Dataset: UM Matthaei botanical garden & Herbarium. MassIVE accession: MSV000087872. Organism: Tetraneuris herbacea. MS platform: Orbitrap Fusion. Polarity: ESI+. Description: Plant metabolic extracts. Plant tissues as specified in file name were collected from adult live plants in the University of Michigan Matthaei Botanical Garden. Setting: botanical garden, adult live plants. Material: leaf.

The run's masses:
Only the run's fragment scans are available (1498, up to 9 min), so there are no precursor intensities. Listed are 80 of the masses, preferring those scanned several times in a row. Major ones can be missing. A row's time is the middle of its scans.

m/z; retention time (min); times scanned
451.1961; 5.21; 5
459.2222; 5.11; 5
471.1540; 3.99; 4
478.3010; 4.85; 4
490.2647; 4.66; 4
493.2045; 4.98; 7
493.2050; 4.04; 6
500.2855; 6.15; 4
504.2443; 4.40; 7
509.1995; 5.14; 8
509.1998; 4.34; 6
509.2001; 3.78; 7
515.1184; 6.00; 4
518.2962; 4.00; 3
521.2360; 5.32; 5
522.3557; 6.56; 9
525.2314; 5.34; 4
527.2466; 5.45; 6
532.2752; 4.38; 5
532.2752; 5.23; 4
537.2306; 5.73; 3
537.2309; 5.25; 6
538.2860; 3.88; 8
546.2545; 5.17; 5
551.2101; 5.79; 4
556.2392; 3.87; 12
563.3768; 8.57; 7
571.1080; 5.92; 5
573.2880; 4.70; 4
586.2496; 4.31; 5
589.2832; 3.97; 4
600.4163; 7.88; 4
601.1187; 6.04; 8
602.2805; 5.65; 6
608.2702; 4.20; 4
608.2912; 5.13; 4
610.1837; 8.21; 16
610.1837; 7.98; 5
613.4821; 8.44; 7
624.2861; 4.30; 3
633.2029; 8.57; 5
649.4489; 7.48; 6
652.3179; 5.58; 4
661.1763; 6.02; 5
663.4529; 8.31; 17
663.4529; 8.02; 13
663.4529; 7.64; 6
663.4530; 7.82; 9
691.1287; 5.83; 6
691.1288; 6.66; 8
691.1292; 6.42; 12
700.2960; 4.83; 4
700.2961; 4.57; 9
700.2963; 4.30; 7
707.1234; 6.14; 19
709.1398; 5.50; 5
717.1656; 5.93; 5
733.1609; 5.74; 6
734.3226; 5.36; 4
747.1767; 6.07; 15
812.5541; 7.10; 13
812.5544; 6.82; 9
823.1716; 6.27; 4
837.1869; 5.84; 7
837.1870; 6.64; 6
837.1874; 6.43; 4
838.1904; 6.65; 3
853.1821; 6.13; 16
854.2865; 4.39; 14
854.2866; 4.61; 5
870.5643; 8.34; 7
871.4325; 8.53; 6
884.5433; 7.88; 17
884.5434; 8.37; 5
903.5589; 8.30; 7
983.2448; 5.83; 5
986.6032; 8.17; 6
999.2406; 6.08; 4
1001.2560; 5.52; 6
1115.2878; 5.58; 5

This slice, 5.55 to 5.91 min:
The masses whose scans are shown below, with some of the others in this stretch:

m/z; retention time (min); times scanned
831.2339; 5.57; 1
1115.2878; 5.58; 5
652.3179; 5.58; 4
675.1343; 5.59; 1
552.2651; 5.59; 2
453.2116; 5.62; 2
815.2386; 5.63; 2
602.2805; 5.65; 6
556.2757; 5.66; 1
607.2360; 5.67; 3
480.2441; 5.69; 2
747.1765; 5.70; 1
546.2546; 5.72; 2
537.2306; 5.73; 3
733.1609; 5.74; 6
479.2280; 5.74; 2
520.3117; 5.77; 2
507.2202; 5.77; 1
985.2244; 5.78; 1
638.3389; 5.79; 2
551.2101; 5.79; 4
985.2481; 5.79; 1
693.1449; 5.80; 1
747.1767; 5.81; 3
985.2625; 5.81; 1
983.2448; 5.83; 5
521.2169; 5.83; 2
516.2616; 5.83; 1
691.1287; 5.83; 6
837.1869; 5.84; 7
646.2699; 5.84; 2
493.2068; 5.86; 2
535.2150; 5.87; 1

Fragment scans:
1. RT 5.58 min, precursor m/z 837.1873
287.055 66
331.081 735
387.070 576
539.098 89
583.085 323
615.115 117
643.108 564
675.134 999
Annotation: Losses from the precursor: C6H10O5 to 675.134. Tentative composition C40H37O20+.

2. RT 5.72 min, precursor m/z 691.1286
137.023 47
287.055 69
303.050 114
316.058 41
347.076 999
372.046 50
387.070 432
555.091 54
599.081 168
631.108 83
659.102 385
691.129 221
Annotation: Losses from the precursor: CH4O to 659.102. Tentative composition C32H28NaO16+. This ion alone may not settle the call.

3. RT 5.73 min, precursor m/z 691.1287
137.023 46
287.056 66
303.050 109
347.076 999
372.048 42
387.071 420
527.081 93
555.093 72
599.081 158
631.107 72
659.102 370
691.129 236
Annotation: Losses from the precursor: CH4O to 659.102. Formula candidates: C34H27O16+ 0.78. The first would be C34H26O16 as [M+H]+. Under C34H27O16+: assigned ions: 659.102 C33H23O15+, 599.081 C31H19O13+, 387.071 C19H15O9+, 347.076 C17H15O8+.

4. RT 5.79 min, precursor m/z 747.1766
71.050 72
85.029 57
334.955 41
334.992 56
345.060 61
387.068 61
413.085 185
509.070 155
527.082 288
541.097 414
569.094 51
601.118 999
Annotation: Losses from the precursor: C6H10O4 to 601.118. Assigned ions: 601.118 C28H25O15+, 541.097 C26H21O13+, 527.082 C25H19O13+, 413.085 C21H17O9+. C34H35O19+; most likely C34H34O19 as [M+H]+. No structure assigned.

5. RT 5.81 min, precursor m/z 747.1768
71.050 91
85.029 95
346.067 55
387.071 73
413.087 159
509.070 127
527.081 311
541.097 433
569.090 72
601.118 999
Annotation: C34H35O19+; most likely C34H34O19 as [M+H]+. No structure assigned. Class: Flavonoids.

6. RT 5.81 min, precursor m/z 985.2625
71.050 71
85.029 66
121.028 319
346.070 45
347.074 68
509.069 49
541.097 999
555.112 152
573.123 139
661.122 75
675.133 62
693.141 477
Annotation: Tentative composition C46H49O24+. This ion alone may not settle the call.

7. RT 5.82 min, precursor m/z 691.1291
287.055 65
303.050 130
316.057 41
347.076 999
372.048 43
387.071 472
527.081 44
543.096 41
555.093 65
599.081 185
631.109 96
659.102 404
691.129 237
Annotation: Losses from the precursor: CH4O to 659.102. Formula candidates: C34H27O16+ 0.78. The first would be C34H26O16 as [M+H]+. Under C34H27O16+: peaks explained: 659.102 C33H23O15+, 387.071 C19H15O9+, 347.076 C17H15O8+.

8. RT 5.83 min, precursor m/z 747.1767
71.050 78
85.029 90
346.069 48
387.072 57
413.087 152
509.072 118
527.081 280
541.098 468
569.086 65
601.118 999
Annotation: Fragment formulas: 601.118 C28H25O15+, 541.098 C26H21O13+. C34H35O19+; most likely C34H34O19 as [M+H]+. No structure assigned. Class: Flavonoids.

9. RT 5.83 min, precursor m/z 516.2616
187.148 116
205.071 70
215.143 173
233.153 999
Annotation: Formula candidates: C25H42NO8S+ 0.30; C28H38NO8+ 0.13.

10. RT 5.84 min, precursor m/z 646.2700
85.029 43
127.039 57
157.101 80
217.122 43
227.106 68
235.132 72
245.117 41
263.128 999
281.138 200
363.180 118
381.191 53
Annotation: Fragment formulas: 281.138 C15H21O5+, 263.128 C15H19O4+. C29H44NO15+; most likely C29H40O15 as [M+NH4]+. No structure assigned.

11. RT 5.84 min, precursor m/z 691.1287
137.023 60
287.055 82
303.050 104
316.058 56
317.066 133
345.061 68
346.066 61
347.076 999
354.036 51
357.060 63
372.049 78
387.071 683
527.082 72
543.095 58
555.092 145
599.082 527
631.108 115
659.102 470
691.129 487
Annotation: Losses from the precursor: CH4O to 659.102, C2H4O2 to 631.108. Formula candidates: C34H27O16+ 0.79. The first would be C34H26O16 as [M+H]+. Under C34H27O16+: assigned ions: 387.071 C19H15O9+, 347.076 C17H15O8+.

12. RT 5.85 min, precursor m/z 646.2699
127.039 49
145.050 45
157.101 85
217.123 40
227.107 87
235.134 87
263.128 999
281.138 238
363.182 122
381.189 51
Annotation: Peaks explained: 363.182 C20H27O6+, 281.138 C15H21O5+, 263.128 C15H19O4+, 235.134 C14H19O3+. C29H44NO15+; most likely C29H40O15 as [M+NH4]+. No structure assigned.

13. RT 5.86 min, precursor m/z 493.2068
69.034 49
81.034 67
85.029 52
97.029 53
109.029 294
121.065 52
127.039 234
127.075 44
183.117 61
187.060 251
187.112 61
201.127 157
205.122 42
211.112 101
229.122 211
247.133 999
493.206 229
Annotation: C25H33O10+; most likely C25H32O10 as [M+H]+. No structure assigned. Class: Prenol lipids.

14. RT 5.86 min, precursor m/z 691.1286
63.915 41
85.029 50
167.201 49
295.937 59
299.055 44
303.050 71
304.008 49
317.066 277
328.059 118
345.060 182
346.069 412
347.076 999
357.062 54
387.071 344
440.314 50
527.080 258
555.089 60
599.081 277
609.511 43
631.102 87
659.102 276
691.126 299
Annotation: Losses from the precursor: CH4O to 659.102. Small ions: 85.029 C4H5O2+.

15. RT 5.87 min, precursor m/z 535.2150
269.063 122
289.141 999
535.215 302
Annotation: Fragment formulas: 289.141 C15H22NaO4+, 269.063 C10H14NaO7+. Composition C25H36NaO11+; not identified further. Class: Prenol lipids.

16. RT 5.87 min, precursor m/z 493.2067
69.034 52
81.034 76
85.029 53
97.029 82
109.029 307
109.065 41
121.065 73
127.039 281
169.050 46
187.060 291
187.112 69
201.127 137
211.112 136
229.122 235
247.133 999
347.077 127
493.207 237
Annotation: Peaks explained: 247.133 C15H19O3+, 187.060 C8H11O5+, 109.029 C6H5O2+. C25H33O10+; most likely C25H32O10 as [M+H]+. No structure assigned. Class: Prenol lipids.

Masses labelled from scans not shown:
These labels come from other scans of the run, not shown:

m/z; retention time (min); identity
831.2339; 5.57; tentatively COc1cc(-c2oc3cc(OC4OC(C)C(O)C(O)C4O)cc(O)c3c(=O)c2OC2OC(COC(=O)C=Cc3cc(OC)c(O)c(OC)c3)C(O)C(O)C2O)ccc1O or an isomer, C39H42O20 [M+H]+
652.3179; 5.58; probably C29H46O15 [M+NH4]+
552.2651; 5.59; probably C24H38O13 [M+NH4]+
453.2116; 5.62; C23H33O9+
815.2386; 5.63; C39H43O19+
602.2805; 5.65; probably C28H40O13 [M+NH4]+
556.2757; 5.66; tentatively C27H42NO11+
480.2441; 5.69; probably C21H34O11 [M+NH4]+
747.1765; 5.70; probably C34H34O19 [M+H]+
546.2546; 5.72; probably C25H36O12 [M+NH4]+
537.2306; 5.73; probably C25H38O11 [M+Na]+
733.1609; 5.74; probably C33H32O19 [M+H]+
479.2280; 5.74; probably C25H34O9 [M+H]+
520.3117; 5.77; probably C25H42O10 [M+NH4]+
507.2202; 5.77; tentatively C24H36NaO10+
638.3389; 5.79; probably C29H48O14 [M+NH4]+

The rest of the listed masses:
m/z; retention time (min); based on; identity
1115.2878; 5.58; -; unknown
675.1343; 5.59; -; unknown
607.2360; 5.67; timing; probably [M+Na]+ of the molecule that gives 602.2805 (C28H40O13)
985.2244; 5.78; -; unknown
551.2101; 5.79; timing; probably [M+Na]+ of the molecule that gives 546.2546 (C25H36O12)
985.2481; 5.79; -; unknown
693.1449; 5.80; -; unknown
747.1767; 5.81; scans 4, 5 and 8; probably C34H34O19 [M+H]+
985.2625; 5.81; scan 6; tentatively C46H49O24+
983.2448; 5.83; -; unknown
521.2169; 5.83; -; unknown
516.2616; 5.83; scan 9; unknown
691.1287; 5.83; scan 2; tentatively C32H28NaO16+
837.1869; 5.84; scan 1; tentatively C40H37O20+
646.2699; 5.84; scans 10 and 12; probably C29H40O15 [M+NH4]+
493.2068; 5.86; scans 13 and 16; probably C25H32O10 [M+H]+
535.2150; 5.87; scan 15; C25H36NaO11+

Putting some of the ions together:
- At 5.65 min, 2 masses probably come from one molecule, C28H40O13: 602.2805 [M+NH4]+ and 607.2360 [M+Na]+.
- At 5.72 min, 2 masses probably come from one molecule, C25H36O12: 546.2546 [M+NH4]+ and 551.2101 [M+Na]+.